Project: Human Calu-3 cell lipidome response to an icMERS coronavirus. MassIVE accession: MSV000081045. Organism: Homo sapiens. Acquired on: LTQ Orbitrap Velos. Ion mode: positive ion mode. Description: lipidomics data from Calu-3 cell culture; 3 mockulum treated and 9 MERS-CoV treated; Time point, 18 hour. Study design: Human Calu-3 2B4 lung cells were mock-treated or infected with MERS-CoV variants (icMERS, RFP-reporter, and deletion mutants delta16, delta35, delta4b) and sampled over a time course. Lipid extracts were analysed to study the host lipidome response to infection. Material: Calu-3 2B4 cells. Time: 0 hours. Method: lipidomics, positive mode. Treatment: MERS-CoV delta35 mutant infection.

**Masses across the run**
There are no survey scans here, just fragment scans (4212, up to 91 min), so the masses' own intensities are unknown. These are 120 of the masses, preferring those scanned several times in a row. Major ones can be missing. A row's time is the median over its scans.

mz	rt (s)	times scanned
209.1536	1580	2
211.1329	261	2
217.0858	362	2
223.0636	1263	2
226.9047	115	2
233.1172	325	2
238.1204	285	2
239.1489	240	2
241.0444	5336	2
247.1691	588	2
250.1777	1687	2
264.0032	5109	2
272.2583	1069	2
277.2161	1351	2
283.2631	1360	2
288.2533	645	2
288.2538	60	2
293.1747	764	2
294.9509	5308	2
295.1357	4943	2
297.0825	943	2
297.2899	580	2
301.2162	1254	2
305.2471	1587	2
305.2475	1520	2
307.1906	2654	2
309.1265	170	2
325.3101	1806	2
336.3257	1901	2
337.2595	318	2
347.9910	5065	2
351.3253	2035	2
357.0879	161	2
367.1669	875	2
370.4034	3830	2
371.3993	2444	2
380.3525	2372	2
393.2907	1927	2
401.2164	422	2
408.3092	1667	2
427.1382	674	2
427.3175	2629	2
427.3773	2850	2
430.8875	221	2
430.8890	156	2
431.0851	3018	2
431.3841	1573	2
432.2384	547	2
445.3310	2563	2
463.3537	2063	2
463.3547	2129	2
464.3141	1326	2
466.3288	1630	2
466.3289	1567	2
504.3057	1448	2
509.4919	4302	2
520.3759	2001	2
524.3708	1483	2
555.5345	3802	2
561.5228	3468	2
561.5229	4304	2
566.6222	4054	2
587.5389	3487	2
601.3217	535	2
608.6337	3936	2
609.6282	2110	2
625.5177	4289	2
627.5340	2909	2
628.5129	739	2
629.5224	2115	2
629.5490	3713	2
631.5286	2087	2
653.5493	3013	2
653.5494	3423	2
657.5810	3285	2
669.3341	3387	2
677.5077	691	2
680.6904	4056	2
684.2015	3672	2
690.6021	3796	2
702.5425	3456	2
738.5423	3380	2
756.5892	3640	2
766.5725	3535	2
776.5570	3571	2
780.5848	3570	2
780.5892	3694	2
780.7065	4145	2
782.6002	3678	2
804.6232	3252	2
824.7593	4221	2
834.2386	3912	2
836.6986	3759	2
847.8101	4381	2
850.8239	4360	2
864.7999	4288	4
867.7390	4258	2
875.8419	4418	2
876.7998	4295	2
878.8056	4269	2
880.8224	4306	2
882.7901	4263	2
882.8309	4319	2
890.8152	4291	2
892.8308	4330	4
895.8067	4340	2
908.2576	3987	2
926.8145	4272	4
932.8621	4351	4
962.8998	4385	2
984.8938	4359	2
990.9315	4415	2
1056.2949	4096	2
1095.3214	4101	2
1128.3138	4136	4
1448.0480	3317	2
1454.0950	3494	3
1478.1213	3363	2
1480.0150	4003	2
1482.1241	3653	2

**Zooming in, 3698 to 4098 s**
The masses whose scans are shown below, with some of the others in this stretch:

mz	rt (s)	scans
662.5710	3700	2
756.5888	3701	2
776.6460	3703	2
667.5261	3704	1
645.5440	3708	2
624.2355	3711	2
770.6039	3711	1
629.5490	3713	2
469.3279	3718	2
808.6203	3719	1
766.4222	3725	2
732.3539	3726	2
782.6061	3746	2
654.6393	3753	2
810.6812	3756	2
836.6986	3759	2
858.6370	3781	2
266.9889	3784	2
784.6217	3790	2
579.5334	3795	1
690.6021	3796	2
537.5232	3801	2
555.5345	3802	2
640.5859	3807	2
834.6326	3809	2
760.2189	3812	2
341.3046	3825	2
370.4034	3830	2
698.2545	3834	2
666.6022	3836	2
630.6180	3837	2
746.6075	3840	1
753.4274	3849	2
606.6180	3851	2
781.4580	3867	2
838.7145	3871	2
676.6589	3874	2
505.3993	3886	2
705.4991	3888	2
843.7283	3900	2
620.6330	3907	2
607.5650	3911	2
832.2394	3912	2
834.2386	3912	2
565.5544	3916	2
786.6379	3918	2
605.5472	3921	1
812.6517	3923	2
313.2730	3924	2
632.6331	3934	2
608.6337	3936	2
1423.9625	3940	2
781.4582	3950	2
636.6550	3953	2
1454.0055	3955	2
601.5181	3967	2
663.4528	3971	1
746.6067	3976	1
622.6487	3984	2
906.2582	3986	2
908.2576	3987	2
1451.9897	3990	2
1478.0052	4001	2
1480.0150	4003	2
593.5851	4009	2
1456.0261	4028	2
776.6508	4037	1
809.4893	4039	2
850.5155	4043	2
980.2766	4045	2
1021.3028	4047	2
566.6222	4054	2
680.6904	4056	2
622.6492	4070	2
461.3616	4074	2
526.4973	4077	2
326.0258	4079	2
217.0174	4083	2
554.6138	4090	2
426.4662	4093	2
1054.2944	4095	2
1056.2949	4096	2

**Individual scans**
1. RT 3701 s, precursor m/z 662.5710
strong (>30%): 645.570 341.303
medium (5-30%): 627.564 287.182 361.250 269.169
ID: Tentative composition C41H76NO5+. A better scan would help confirm this.

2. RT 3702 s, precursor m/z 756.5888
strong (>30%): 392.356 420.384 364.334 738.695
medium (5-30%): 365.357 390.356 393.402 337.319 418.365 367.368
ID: Composition C43H83NO7P+; not identified further. (p = 0.91). Class: Glycerophospholipids. A better scan would help confirm this.
Annotated peaks: 420.384 = C27H50NO2+ | 390.356 = C22H48NO4+

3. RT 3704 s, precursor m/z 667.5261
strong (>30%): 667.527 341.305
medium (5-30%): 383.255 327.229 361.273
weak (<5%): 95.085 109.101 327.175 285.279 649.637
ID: Tentative composition C41H72NaO5+.
Annotated peaks: 667.527 = precursor | 383.255 = C23H36NaO3+ | 361.273 = C23H37O3+ | 341.305 = C21H41O3+ | 327.229 = C20H32NaO2+ | 285.279 = C18H37O2+ | 109.101 = C8H13+ | 95.085 = C7H11+

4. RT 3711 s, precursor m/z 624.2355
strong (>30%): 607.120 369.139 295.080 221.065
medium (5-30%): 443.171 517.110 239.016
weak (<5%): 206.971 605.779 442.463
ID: Likely siloxane background ion. A better scan would help confirm this. (p = 0.93)

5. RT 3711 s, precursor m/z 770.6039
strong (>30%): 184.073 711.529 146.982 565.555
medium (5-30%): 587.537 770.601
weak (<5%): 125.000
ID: Tentative composition C42H86NNaO7P+. (p = 0.81). Class: Glycerophospholipids.
Annotated peaks: 770.601 = precursor | 711.529 = C39H77NaO7P+ loss of C3H9N | 565.555 = C37H73O3+ | 146.982 = C2H5NaO4P+

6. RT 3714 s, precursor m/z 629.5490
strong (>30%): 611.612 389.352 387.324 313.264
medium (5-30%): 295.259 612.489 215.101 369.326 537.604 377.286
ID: Composition C41H73O4+; not identified further. A better scan would help confirm this. Much of the strong signal is not assigned to this ion.

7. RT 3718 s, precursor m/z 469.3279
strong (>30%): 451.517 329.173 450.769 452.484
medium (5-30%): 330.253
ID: Tentative composition C28H46NaO4+.

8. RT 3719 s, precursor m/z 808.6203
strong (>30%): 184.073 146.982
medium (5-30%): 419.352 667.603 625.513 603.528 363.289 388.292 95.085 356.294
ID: Tentative composition C47H87NO7P+. (p = 0.84). Class: Glycerophospholipids.
Annotated peaks: 667.603 = C45H79O3+ loss of C2H8NO4P | 419.352 = C27H47O3+ | 363.289 = C23H39O3+ | 356.294 = C24H38NO+ | 184.073 = C5H15NO4P+ | 95.085 = C7H11+

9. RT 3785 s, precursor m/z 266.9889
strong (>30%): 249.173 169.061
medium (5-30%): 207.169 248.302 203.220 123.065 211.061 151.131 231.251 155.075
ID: Likely inorganic or metal-containing ion. A better scan would help confirm this. (p = 0.78)

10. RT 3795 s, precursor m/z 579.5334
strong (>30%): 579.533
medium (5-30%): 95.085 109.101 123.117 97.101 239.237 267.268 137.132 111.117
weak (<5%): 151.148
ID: Composition C37H71O4+; not identified further. (p = 1.00).
Annotated peaks: 579.533 = precursor | 267.268 = C18H35O+ | 239.237 = C16H31O+ | 151.148 = C11H19+ | 137.132 = C10H17+ | 123.117 = C9H15+ | 111.117 = C8H15+ | 109.101 = C8H13+ | 97.101 = C7H13+ | 95.085 = C7H11+

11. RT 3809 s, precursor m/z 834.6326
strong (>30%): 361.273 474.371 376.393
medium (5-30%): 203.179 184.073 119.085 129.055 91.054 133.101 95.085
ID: Composition C49H89NO7P+; not identified further. (p = 0.93). Class: Glycerophospholipids.
Annotated peaks: 474.371 = C26H53NO4P+ | 376.393 = C26H50N+ | 361.273 = C23H37O3+ | 203.179 = C15H23+ | 184.073 = C5H15NO4P+ | 133.101 = C10H13+ | 129.055 = C6H9O3+ | 119.085 = C9H11+ | 95.085 = C7H11+ | 91.054 = C7H7+

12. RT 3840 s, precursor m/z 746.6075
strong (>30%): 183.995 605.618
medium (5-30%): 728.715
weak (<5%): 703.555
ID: Tentative composition C42H85NO7P+. A better scan would help confirm this.

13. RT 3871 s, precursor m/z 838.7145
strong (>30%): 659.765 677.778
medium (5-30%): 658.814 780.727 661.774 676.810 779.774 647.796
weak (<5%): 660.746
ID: Composition C50H96NO8+; not identified further. A better scan would help confirm this. Much of the strong signal is not assigned to this ion.

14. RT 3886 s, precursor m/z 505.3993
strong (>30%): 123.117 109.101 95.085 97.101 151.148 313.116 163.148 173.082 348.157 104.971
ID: Tentative composition C30H53N2O4+. (p = 0.65).
Annotated peaks: 173.082 = C8H13O4+ | 163.148 = C12H19+ | 151.148 = C11H19+ | 123.117 = C9H15+ | 109.101 = C8H13+ | 97.101 = C7H13+ | 95.085 = C7H11+

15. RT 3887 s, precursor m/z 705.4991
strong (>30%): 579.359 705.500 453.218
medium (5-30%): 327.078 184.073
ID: Tentative composition C45H70O4P+. A better scan would help confirm this. (p = 0.71).
Structure candidates for C45H69O4P [M+H]+, most likely first: tris(4-nonylphenyl) phosphate, CCCCCCCCCc1ccc(OP(=O)(Oc2ccc(CCCCCCCCC)cc2)Oc2ccc(CCCCCCCCC)cc2)cc1 5% | tris(2-nonylphenyl) phosphate, CCCCCCCCCc1ccccc1OP(=O)(Oc1ccccc1CCCCCCCCC)Oc1ccccc1CCCCCCCCC 5% | not listed 90%
Annotated peaks: 705.500 = precursor | 579.359 = C36H52O4P+ loss of C9H18 | 453.218 = C27H34O4P+ | 327.078 = C18H16O4P+

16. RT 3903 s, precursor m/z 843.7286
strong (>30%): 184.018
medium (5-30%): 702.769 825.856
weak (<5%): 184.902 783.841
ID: Tentative composition C49H100N2O6P+. A better scan would help confirm this.

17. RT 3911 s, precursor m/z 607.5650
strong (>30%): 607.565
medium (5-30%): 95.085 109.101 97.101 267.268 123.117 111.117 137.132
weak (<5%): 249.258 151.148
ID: Composition C39H75O4+; not identified further. (p = 1.00). Class: Glycerolipids.
Annotated peaks: 607.565 = precursor | 267.268 = C18H35O+ | 249.258 = C18H33+ | 151.148 = C11H19+ | 137.132 = C10H17+ | 123.117 = C9H15+ | 111.117 = C8H15+ | 109.101 = C8H13+ | 97.101 = C7H13+ | 95.085 = C7H11+

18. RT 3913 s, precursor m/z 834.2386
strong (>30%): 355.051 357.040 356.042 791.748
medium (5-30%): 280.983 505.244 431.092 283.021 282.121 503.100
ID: Likely siloxane background ion. A better scan would help confirm this. (p = 0.93)

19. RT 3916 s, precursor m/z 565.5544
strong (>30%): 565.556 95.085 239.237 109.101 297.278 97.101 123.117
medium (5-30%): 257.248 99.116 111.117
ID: Tentative composition C37H73O3+. Another ion of the same compound would help confirm this. (p = 0.66).
Annotated peaks: 565.556 = precursor | 297.278 = C19H37O2+ | 257.248 = C16H33O2+ | 239.237 = C16H31O+ | 123.117 = C9H15+ | 111.117 = C8H15+ | 109.101 = C8H13+ | 99.116 = C7H15+ | 97.101 = C7H13+ | 95.085 = C7H11+

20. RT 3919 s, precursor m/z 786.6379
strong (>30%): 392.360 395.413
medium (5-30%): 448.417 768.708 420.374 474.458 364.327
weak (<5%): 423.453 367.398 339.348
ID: Composition C45H89NO7P+; not identified further. A better scan would help confirm this.

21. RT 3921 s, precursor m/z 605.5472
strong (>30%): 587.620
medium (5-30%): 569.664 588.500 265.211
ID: Likely inorganic or metal-containing ion. (p = 0.65)

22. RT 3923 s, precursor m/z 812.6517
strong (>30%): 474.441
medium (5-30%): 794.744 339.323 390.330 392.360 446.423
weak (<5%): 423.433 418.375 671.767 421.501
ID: Composition C47H91NO7P+; not identified further. (p = 0.97). Class: Glycerophospholipids. A better scan would help confirm this.
Annotated peaks: 474.441 = C32H58O2+•

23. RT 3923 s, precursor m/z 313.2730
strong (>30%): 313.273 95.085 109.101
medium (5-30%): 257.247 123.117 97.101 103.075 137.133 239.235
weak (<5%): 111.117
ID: Composition C19H37O3+; not identified further. (p = 1.00). Class: Glycerolipids.
Annotated peaks: 313.273 = precursor | 257.247 = C16H33O2+ loss of C3H4O | 137.133 = C10H17+ loss of C9H20O3 | 123.117 = C9H15+ loss of C10H22O3 | 111.117 = C8H15+ | 109.101 = C8H13+ | 103.075 = C5H11O2+ | 97.101 = C7H13+ | 95.085 = C7H11+

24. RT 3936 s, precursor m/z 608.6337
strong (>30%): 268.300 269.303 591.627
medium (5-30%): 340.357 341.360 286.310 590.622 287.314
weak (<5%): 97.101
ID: Likely formula C40H81NO2 ([M+H]+, ion C40H82NO2+). (p = 0.98).
Structure candidates for C40H81NO2 [M+H]+, most likely first: N-[(2S,3R)-3-hydroxyoctadecan-2-yl]docosanamide, CCCCCCCCCCCCCCCCCCCCCC(=O)NC(C)C(O)CCCCCCCCCCCCCCC 22% | CCCCCCCCCCCCCCCCCCCCCC(=O)NC(CO)CCCCCCCCCCCCCCCC (in silico) 3% | not listed 75%
Annotated peaks: 590.622 = C40H80NO+ loss of H2O | 340.357 = C22H46NO+ | 286.310 = C18H40NO+ | 268.300 = C18H38N+

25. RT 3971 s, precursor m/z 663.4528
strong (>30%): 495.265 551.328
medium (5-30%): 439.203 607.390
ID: Putatively Tris(2,4-di-tert-butylphenyl)phosphate (C42H63O4P, [M+H]+): CC(C)(C)c1ccc(OP(=O)(Oc2ccc(C(C)(C)C)cc2C(C)(C)C)Oc2ccc(C(C)(C)C)cc2C(C)(C)C)c(C(C)(C)C)c1. Belongs to Organic phosphoric acids and derivatives.
Annotated peaks: 607.390 = C38H56O4P+ loss of C4H8 | 551.328 = C34H48O4P+ loss of C8H16 | 495.265 = C30H40O4P+ loss of C12H24 | 439.203 = C26H32O4P+

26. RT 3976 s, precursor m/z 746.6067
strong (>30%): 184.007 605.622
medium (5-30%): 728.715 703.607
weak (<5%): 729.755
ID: Tentative composition C42H85NO7P+. A better scan would help confirm this.

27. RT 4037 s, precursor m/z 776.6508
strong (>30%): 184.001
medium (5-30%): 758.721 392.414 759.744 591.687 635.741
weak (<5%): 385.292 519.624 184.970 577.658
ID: A weak lead: PC O-36:0, C44H90NO7P, [M+H]+. (p = 0.56).
Annotated peaks: 184.001 = C3H7NO6P+

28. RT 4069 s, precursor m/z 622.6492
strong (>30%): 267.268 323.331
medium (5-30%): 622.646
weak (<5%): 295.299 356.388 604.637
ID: Tentative composition C41H84NO2+. (p = 0.86).
Annotated peaks: 622.646 = precursor | 323.331 = C22H43O+ | 295.299 = C20H39O+ | 267.268 = C18H35O+

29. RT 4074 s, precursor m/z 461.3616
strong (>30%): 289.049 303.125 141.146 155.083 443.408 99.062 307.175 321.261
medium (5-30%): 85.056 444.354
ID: Tentative composition C29H49O4+. A better scan would help confirm this. Much of the strong signal is not assigned to this ion.

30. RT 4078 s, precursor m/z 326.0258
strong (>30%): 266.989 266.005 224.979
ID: C12H12N3O4S2+ fits the precursor's mass; [M+H]+ of C12H11N3O4S2. Structure not assigned.
Annotated peaks: 266.989 = C10H7N2O3S2+ loss of C2H5NO | 266.005 = C10H8N3O2S2+ loss of C2H4O2 | 224.979 = C8H5N2O2S2+ loss of C4H7NO2

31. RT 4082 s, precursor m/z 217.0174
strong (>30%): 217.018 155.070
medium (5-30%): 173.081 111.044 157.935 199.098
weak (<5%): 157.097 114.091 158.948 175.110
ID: Small ions: 111.044 C6H7O2+.

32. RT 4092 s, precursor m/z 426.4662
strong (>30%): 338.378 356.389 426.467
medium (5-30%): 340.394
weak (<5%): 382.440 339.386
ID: Composition C28H60NO+; not identified further. (p = 0.98). Class: Organonitrogen compounds.
Annotated peaks: 426.467 = precursor | 382.440 = C26H56N+ loss of C2H4O | 356.389 = C23H50NO+ loss of C5H10 | 340.394 = C23H50N+ loss of C5H10O | 338.378 = C23H48N+ loss of C5H12O

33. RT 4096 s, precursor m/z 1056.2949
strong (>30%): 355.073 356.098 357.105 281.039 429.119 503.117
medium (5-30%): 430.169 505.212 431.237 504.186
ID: Likely siloxane background ion. A better scan would help confirm this. (p = 0.93)

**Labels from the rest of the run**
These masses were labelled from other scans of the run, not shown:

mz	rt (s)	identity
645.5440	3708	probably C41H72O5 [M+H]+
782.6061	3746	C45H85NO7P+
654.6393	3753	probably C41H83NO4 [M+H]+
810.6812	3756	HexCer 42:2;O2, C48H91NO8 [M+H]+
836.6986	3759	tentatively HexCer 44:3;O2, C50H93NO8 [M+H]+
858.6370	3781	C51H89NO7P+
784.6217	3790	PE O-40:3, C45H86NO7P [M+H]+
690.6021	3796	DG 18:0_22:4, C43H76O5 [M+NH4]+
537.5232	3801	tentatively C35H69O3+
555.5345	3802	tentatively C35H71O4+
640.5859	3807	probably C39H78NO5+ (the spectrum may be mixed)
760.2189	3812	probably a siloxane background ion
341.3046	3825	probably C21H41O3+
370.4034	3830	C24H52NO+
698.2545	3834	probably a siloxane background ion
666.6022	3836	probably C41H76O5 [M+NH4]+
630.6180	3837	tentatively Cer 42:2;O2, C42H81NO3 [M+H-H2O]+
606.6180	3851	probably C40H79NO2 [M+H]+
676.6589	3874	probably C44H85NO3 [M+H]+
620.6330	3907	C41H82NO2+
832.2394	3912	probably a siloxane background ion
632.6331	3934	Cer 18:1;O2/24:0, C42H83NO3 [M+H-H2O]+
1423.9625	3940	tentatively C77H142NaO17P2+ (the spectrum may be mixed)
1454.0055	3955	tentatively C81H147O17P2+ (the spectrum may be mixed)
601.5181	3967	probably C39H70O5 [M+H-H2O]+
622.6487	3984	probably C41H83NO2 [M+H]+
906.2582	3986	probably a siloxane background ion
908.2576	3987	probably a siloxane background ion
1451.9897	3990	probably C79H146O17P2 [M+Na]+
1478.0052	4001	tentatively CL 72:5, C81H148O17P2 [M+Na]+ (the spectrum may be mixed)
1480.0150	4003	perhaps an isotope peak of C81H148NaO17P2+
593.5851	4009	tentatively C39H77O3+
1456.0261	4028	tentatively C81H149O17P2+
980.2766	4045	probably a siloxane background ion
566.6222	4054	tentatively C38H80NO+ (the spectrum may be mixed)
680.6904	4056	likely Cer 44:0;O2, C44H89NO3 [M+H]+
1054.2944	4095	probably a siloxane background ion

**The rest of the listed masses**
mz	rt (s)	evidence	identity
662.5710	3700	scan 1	tentatively C41H76NO5+
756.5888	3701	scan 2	probably C43H83NO7P+
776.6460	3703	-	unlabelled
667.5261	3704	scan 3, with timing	probably [M+Na]+ of the molecule that gives 645.5440 (C41H72O5)
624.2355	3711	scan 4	probably a siloxane background ion
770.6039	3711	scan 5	tentatively C42H86NNaO7P+
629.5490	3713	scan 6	probably C41H73O4+ (the spectrum may be mixed)
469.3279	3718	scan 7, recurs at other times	tentatively C28H46NaO4+ (perhaps background, or a peak's tail)
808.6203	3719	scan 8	tentatively C47H87NO7P+
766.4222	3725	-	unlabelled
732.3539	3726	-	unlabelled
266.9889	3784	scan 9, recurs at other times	probably an inorganic or metal-containing ion (perhaps background, or a peak's tail)
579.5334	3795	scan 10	C37H71O4+
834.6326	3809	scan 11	C49H89NO7P+
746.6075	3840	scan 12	tentatively C42H85NO7P+
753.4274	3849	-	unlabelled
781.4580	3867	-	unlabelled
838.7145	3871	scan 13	probably C50H96NO8+ (the spectrum may be mixed)
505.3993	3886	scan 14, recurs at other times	tentatively C30H53N2O4+ (perhaps background, or a peak's tail)
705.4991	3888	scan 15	tentatively C45H70O4P+
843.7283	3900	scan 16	tentatively C49H100N2O6P+
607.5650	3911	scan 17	C39H75O4+
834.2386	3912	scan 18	probably a siloxane background ion
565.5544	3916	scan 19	tentatively C37H73O3+
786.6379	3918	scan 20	probably C45H89NO7P+
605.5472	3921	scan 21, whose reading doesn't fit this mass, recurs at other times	unlabelled (perhaps background, or a peak's tail)
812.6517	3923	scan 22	probably C47H91NO7P+
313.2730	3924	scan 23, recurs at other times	C19H37O3+ (perhaps background, or a peak's tail)
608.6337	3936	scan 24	probably C40H81NO2 [M+H]+
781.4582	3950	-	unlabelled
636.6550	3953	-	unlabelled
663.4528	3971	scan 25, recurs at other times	putatively Tris(2,4-di-tert-butylphenyl)phosphate, C42H63O4P [M+H]+, usually a lab contaminant (perhaps background, or a peak's tail)
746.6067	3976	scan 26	tentatively C42H85NO7P+
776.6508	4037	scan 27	tentatively PC O-36:0, C44H90NO7P [M+H]+
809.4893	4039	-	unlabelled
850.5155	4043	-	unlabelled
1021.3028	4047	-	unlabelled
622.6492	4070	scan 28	tentatively C41H84NO2+
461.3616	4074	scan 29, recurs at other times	tentatively C29H49O4+ (the spectrum may be mixed) (perhaps background, or a peak's tail)
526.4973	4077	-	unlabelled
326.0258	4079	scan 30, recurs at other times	probably C12H11N3O4S2 [M+H]+ (perhaps background, or a peak's tail)
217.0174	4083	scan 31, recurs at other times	unlabelled (perhaps background, or a peak's tail)
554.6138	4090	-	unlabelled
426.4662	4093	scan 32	C28H60NO+
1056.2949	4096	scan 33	probably a siloxane background ion

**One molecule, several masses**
- At 3708 s, 2 masses probably come from one molecule, C41H72O5: 645.5440 [M+H]+ and 667.5261 [M+Na]+.